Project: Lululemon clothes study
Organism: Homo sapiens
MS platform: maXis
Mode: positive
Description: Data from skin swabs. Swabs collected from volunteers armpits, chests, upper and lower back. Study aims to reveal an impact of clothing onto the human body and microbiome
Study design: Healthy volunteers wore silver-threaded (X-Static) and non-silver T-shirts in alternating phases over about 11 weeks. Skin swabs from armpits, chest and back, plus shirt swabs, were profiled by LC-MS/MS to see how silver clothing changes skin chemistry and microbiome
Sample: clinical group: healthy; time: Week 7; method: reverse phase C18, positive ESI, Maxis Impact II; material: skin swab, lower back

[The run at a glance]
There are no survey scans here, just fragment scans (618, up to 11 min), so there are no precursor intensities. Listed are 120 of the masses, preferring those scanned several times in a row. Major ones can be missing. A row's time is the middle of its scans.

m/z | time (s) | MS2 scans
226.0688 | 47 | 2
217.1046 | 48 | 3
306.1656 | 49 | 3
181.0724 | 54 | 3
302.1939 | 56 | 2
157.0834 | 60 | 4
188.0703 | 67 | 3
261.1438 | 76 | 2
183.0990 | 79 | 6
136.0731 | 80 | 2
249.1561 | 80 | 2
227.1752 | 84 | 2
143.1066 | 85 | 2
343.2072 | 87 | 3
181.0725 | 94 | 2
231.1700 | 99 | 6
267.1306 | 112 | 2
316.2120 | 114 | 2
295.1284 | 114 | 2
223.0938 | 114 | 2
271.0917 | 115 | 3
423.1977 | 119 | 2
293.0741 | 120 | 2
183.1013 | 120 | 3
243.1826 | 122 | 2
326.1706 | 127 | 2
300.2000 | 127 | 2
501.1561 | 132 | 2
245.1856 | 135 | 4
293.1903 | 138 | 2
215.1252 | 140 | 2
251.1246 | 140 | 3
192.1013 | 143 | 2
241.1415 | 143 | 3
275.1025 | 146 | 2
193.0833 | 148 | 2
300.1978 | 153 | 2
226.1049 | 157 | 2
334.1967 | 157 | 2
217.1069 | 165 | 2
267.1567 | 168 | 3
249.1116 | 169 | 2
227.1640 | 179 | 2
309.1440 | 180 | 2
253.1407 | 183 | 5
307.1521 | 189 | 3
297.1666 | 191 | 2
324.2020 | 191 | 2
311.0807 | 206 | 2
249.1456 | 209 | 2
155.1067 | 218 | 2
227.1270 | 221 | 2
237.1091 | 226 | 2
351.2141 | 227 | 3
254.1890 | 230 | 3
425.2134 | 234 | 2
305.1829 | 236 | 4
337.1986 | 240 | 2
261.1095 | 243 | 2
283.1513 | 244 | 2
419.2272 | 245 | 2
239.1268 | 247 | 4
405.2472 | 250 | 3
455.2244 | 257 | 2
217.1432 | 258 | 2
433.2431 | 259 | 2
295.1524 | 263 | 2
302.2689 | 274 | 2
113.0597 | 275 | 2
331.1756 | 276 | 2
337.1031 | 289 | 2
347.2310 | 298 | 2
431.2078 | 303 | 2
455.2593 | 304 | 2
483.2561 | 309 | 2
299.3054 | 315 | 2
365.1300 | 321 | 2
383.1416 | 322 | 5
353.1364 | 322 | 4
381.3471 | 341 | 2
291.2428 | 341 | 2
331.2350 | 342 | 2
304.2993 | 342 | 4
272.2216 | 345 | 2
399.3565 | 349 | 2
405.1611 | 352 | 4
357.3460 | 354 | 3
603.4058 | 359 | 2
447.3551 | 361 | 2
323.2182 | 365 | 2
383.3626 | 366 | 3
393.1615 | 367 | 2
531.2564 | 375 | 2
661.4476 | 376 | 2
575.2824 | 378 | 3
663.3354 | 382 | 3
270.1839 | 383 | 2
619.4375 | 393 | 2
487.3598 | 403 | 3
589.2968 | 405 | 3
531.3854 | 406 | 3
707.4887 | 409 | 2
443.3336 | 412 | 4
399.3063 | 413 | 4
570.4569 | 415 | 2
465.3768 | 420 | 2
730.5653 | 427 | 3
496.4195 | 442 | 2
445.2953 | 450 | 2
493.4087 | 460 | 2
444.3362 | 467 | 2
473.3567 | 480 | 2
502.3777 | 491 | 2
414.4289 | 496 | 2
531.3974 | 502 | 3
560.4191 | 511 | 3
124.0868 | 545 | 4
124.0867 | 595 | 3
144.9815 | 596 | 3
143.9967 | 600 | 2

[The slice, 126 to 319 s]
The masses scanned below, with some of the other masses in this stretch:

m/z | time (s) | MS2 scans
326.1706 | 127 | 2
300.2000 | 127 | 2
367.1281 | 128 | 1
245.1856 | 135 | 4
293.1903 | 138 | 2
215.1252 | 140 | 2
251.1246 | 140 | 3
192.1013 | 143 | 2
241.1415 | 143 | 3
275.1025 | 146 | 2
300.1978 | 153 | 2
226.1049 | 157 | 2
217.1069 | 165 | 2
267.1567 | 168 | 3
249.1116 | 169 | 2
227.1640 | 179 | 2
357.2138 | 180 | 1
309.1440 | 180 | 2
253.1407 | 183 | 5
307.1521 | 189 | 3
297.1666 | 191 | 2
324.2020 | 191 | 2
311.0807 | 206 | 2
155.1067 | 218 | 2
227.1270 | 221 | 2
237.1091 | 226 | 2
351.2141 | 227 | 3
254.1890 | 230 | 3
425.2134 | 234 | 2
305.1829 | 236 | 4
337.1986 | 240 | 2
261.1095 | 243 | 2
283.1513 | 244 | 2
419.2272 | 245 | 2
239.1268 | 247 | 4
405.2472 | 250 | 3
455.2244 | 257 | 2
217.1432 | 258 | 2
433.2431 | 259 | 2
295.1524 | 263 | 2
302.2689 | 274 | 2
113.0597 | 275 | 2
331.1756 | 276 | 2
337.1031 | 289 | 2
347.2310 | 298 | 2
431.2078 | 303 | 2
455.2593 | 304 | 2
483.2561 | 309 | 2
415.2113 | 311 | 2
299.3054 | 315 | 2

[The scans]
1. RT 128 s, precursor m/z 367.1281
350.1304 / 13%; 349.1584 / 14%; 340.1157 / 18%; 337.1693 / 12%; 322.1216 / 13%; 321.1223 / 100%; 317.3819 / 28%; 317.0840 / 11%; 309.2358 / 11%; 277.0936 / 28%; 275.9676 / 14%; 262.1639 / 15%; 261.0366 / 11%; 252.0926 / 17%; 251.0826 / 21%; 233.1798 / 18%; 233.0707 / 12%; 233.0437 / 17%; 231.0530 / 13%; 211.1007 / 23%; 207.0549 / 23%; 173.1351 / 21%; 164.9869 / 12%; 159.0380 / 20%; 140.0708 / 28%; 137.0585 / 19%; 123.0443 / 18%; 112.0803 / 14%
Losses from the precursor: HCN to 340.1157, CH2O2 to 321.1223. Tentative formulas, best first: C18H18F3N2O3+, score 0.12.

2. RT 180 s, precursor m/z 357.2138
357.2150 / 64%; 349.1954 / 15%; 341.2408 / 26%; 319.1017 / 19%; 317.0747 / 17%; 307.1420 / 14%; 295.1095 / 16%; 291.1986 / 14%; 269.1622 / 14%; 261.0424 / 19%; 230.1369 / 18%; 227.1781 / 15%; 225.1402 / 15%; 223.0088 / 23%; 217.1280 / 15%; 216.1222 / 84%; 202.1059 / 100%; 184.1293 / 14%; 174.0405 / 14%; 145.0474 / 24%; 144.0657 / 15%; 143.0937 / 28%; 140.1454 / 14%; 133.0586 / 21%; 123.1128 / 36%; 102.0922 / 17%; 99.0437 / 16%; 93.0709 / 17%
Low-mass fragments fit 140.1454 C9H18N+, 93.0709 C7H9+.

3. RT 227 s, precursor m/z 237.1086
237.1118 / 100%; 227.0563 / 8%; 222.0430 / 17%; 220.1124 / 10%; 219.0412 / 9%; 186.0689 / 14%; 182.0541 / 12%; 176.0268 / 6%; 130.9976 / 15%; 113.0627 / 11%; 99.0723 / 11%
Best ion formula, uncertain: C11H18NaO4+. This ion alone may not settle the call.

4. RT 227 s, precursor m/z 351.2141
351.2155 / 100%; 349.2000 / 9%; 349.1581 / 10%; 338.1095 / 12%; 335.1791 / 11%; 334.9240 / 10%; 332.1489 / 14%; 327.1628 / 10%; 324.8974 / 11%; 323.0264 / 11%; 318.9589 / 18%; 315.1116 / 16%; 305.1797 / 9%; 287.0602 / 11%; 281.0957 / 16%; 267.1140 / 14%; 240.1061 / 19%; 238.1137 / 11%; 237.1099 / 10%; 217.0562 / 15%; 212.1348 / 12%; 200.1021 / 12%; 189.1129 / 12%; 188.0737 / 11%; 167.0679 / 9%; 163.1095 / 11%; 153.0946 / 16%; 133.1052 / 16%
Best ion formula, uncertain: C20H31O5+. A better scan would help confirm this. Some main peaks are unassigned, so the spectrum may be mixed.

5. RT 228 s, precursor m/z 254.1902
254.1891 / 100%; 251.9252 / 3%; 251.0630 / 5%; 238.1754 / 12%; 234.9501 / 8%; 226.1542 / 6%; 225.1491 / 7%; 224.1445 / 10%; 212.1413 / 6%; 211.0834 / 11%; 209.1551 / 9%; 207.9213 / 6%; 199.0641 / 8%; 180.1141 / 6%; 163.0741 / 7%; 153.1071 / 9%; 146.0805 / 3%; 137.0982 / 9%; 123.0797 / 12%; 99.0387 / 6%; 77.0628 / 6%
Best ion formula, uncertain: C18H24N+. A better scan would help confirm this.

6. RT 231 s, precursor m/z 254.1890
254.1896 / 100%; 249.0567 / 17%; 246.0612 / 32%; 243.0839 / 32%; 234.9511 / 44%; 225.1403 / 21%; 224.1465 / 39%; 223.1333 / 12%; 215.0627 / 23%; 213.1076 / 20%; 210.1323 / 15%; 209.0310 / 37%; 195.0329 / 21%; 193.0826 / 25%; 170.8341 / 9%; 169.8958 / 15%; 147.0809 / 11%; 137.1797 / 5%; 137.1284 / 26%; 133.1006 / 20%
Best ion formula, uncertain: C18H24N+. A better scan would help confirm this. Some main peaks are unassigned, so the spectrum may be mixed.

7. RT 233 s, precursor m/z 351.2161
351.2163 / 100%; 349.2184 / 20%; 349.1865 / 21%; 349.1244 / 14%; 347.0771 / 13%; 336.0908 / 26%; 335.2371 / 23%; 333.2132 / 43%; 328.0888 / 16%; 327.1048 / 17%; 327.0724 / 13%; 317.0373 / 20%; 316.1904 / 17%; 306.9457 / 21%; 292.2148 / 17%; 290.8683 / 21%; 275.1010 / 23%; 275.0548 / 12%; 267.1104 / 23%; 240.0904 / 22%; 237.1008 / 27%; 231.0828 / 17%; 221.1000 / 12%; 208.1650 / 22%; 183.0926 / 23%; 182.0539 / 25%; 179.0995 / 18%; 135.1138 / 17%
Best ion formula, uncertain: C20H31O5+. A better scan would help confirm this. Some main peaks are unassigned, so the spectrum may be mixed.

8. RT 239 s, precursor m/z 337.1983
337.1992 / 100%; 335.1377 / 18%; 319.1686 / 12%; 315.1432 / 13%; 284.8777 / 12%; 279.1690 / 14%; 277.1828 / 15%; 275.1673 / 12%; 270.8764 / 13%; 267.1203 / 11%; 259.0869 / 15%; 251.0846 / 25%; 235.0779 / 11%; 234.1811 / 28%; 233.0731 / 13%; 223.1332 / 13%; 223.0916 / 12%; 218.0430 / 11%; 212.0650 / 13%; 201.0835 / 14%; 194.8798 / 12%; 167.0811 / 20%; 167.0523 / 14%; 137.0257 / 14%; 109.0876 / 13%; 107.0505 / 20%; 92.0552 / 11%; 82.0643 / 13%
Best ion formula, uncertain: C15H25N6O3+. A better scan would help confirm this.

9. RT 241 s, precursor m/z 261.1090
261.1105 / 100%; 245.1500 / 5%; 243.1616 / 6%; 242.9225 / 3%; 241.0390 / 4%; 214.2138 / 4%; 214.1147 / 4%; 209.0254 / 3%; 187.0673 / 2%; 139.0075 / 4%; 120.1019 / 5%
The ion is C13H18NaO4+. This ion alone may not settle the call.

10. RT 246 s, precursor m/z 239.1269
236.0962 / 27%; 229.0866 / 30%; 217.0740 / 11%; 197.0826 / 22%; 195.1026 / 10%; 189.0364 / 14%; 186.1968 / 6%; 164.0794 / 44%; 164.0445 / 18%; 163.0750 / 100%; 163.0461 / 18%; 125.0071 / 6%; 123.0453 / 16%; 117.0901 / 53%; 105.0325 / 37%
Best ion formula, uncertain: C13H19O4+. (p = 0.68).
Annotated peaks:
- m/z 197.0826 C10H13O4+
- m/z 195.1026 C11H15O3+
- m/z 163.0750 C10H11O2+
- m/z 123.0453 C7H7O2+
- m/z 117.0901 C6H13O2+
- m/z 105.0325 C7H5O+
Chance of each structure for C13H18O4 [M+H]+:
- 1-(2-hydroxypropoxy)propan-2-yl benzoate, CC(O)COCC(C)OC(=O)c1ccccc1 (0.46)
- 1-(1-hydroxypropan-2-yloxy)propan-2-yl benzoate, CC(CO)OCC(C)OC(=O)c1ccccc1 (0.04)
- none of these (0.50)

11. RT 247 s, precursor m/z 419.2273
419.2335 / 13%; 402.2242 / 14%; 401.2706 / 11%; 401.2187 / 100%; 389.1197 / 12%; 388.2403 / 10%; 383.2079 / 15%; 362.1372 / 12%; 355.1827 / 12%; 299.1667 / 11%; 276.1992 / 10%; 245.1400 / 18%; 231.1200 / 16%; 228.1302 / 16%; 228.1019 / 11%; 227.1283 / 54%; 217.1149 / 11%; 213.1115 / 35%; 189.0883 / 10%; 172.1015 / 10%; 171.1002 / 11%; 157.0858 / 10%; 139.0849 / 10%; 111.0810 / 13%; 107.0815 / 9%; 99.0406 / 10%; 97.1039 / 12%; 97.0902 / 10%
Best ion formula, uncertain: C20H35O9+.
Annotated peaks:
- m/z 401.2187 C20H33O8+
- m/z 383.2079 C20H31O7+
- m/z 245.1400 C12H21O5+
- m/z 227.1283 C12H19O4+
- m/z 213.1115 C11H17O4+
- m/z 171.1002 C9H15O3+
- m/z 157.0858 C8H13O3+
- m/z 111.0810 C7H11O+

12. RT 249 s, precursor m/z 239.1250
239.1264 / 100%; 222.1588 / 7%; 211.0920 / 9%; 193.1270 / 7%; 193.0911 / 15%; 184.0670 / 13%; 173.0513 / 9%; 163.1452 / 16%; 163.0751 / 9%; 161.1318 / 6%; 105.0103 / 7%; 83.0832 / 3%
Best ion formula, uncertain: C13H19O4+. A better scan would help confirm this.

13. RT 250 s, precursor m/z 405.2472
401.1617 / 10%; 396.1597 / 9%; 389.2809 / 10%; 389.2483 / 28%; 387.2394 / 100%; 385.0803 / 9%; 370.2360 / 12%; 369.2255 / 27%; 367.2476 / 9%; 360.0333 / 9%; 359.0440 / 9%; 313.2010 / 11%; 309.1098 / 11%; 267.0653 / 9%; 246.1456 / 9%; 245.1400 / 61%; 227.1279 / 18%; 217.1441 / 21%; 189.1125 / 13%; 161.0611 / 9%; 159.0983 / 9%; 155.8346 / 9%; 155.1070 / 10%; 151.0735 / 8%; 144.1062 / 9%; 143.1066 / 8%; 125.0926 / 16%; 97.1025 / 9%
Best ion formula, uncertain: C20H37O8+.
Annotated peaks:
- m/z 387.2394 C20H35O7+
- m/z 369.2255 C20H33O6+
- m/z 313.2010 C17H29O5+
- m/z 245.1400 C12H21O5+
- m/z 227.1279 C12H19O4+
- m/z 217.1441 C11H21O4+
- m/z 189.1125 C9H17O4+
- m/z 161.0611 C10H9O2+
- m/z 155.1070 C9H15O2+
- m/z 143.1066 C8H15O2+
- m/z 97.1025 C7H13+

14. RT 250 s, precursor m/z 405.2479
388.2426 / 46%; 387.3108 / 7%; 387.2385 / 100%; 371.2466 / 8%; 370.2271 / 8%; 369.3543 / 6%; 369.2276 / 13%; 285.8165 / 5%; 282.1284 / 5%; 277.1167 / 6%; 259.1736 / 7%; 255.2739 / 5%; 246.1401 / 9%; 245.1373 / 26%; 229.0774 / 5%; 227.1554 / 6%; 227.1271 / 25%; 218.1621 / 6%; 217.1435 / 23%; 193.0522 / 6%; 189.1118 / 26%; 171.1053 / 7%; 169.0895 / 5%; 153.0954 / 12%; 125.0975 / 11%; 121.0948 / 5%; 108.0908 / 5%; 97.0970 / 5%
Best ion formula, uncertain: C20H37O8+.
Annotated peaks:
- m/z 387.2385 C20H35O7+
- m/z 369.2276 C20H33O6+
- m/z 245.1373 C12H21O5+
- m/z 227.1271 C12H19O4+
- m/z 217.1435 C11H21O4+
- m/z 189.1118 C9H17O4+
- m/z 125.0975 C8H13O+

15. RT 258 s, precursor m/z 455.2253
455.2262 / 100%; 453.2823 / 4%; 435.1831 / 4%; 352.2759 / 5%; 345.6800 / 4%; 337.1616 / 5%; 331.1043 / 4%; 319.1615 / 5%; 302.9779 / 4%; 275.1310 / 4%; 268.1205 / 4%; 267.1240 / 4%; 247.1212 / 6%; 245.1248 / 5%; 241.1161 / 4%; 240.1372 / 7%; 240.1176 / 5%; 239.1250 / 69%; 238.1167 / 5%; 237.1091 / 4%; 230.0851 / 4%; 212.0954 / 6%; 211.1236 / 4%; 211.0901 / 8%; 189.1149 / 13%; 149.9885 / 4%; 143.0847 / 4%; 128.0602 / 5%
Best ion formula, uncertain: C21H36NaO9+.
Annotated peaks:
- m/z 455.2262 C21H36NaO9+ (precursor)
- m/z 267.1240 C14H19O5+
- m/z 239.1250 C11H20NaO4+
- m/z 237.1091 C11H18NaO4+

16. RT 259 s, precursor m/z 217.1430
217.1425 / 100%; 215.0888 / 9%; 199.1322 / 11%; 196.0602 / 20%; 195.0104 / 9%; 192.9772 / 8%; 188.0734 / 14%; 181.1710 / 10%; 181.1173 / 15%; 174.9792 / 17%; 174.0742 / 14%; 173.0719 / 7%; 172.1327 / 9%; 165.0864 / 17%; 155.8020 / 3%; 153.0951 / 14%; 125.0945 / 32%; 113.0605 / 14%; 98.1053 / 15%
The ion is C11H21O4+. A better scan would help confirm this.

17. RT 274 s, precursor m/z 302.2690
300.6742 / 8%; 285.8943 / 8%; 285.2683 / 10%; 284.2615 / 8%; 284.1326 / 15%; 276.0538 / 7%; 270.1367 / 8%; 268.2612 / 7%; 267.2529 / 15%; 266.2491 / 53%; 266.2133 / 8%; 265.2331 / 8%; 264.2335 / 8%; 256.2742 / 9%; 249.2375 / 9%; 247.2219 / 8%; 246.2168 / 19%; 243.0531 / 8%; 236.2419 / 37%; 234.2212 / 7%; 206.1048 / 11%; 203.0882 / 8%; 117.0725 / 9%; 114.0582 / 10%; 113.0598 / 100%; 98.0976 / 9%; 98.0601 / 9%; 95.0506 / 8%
Best ion formula, uncertain: C17H36NO3+. A better scan would help confirm this. (p = 0.76).
Annotated peaks:
- m/z 284.2615 C17H34NO2+
- m/z 266.2491 C17H32NO+
- m/z 234.2212 C16H28N+
- m/z 113.0598 C6H9O2+
- m/z 98.0976 C6H12N+
- m/z 98.0601 C5H8NO+
- m/z 95.0506 C6H7O+

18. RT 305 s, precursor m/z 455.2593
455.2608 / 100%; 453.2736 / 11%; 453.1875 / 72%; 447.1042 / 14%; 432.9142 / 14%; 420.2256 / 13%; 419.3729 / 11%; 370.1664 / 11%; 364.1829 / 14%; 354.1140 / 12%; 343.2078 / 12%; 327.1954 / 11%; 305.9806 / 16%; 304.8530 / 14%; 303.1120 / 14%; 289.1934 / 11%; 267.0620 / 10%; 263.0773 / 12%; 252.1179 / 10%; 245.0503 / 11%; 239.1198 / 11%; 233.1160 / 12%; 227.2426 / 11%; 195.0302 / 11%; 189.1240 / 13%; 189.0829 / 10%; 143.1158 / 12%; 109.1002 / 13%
Losses from the precursor: H2O + NH3 to 420.2256.

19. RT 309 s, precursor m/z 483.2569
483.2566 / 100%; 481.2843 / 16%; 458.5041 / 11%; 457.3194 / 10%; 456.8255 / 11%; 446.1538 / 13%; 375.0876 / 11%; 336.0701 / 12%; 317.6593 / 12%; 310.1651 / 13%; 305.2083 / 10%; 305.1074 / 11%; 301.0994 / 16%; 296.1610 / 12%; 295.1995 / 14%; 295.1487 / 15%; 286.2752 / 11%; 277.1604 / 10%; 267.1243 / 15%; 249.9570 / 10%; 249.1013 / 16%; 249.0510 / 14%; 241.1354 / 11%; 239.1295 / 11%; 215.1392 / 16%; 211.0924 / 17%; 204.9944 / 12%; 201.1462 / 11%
Best ion formula, uncertain: C23H40NaO9+. This ion alone may not settle the call.

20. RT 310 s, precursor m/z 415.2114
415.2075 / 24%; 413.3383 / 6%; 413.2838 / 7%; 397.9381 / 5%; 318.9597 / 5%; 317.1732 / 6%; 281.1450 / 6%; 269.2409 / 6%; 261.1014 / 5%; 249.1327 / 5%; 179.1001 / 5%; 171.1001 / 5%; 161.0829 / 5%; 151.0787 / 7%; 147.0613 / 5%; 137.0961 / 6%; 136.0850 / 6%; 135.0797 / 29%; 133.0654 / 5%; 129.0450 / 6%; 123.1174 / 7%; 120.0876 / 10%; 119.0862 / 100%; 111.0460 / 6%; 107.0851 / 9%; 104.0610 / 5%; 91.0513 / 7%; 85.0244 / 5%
C24H31O6+; most likely C24H30O6 as [M+H]+. No structure assigned. A better scan would help confirm this. (p = 0.75).
Annotated peaks:
- m/z 415.2075 C24H31O6+ (precursor)
- m/z 317.1732 C19H25O4+
- m/z 249.1327 C11H21O6+
- m/z 171.1001 C9H15O3+
- m/z 137.0961 C9H13O+
- m/z 135.0797 C9H11O+
- m/z 133.0654 C9H9O+
- m/z 123.1174 C9H15+
- m/z 119.0862 C9H11+
- m/z 111.0460 C6H7O2+
- m/z 107.0851 C8H11+

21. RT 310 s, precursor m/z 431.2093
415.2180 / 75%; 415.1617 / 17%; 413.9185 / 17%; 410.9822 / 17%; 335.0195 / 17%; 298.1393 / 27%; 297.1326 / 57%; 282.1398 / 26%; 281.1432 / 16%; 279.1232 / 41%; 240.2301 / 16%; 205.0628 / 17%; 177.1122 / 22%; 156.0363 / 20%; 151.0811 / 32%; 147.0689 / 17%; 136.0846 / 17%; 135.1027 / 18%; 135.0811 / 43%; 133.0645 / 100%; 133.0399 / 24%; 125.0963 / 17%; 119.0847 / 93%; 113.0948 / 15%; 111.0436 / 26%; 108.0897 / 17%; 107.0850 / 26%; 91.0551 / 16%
The ion is C24H31O7+. A better scan would help confirm this. (p = 0.94).
Annotated peaks:
- m/z 297.1326 C15H21O6+
- m/z 279.1232 C15H19O5+
- m/z 205.0628 C15H9O+
- m/z 135.1027 C6H15O3+
- m/z 135.0811 C9H11O+
- m/z 133.0645 C9H9O+
- m/z 125.0963 C8H13O+
- m/z 119.0847 C9H11+
- m/z 113.0948 C7H13O+
- m/z 111.0436 C6H7O2+
- m/z 107.0850 C8H11+
- m/z 91.0551 C7H7+

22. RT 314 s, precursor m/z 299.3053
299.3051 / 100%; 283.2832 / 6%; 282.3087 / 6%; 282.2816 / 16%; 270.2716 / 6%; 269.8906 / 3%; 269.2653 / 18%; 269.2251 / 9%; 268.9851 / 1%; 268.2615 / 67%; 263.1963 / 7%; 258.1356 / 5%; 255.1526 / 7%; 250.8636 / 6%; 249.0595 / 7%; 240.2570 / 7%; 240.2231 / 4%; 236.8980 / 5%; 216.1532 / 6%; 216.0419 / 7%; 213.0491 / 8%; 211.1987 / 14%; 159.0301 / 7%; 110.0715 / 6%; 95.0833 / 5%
C18H39N2O+; most likely C18H38N2O as [M+H]+. No structure assigned. (p = 0.71).
Annotated peaks:
- m/z 299.3051 C18H39N2O+ (precursor)
- m/z 282.2816 C18H36NO+
- m/z 268.2615 C17H34NO+
Chance of each structure for C18H38N2O [M+H]+:
- N-(4-aminobutyl)tetradecanamide, CCCCCCCCCCCCCC(=O)NCCCCN (0.04)
- N-[3-(methylamino)propyl]tetradecanamide, CCCCCCCCCCCCCC(=O)NCCCNC (0.03)
- CCCCCCCCCCCCC(=O)NCCCCCN (in silico) (0.03)
- none of these (0.90)

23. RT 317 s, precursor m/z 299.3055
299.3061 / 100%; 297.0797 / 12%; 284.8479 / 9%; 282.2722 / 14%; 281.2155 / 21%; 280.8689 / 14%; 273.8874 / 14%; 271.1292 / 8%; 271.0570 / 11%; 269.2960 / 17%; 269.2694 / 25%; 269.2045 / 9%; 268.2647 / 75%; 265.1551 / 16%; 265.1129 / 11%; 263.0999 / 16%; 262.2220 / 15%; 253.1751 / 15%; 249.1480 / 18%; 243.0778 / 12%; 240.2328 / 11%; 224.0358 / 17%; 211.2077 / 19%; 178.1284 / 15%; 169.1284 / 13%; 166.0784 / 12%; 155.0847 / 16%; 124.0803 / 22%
The ion is C18H39N2O+. A better scan would help confirm this.

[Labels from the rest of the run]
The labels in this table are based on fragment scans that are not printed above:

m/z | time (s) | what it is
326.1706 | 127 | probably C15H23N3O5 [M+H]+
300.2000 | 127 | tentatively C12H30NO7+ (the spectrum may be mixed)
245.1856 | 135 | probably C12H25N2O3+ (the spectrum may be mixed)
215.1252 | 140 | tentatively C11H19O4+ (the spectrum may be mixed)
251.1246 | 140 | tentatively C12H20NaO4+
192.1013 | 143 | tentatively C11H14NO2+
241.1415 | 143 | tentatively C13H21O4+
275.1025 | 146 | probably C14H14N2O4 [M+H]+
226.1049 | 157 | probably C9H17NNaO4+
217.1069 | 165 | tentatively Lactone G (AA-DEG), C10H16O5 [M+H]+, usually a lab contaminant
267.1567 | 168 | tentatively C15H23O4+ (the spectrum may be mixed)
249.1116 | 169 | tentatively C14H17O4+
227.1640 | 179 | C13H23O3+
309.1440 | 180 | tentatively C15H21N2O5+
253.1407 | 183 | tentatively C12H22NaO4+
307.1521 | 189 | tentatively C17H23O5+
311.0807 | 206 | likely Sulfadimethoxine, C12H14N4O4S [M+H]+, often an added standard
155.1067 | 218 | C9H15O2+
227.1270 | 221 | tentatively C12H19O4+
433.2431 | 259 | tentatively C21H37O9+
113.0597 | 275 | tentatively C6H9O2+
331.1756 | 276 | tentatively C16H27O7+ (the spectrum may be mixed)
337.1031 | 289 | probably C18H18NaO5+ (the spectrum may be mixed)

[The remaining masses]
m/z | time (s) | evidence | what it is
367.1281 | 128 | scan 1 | not assigned
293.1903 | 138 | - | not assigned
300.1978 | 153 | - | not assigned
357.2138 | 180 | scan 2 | not assigned
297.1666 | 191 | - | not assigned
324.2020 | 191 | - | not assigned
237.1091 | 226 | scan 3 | tentatively C11H18NaO4+
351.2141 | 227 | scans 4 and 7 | tentatively C20H31O5+ (the spectrum may be mixed)
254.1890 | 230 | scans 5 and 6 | tentatively C18H24N+
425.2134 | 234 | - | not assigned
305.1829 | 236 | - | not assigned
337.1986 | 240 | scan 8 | tentatively C15H25N6O3+
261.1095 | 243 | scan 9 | probably C13H18NaO4+
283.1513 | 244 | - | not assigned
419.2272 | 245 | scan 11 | tentatively C20H35O9+
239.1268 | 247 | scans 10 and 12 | tentatively C13H19O4+
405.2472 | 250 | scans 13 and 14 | tentatively C20H37O8+
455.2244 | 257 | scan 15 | tentatively C21H36NaO9+
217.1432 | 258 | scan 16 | probably C11H21O4+
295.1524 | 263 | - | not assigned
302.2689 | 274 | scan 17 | tentatively C17H36NO3+
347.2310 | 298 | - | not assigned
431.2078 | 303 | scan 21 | probably C24H31O7+
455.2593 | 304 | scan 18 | not assigned
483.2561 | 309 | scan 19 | tentatively C23H40NaO9+
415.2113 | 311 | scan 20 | probably C24H30O6 [M+H]+
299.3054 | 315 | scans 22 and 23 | probably C18H38N2O [M+H]+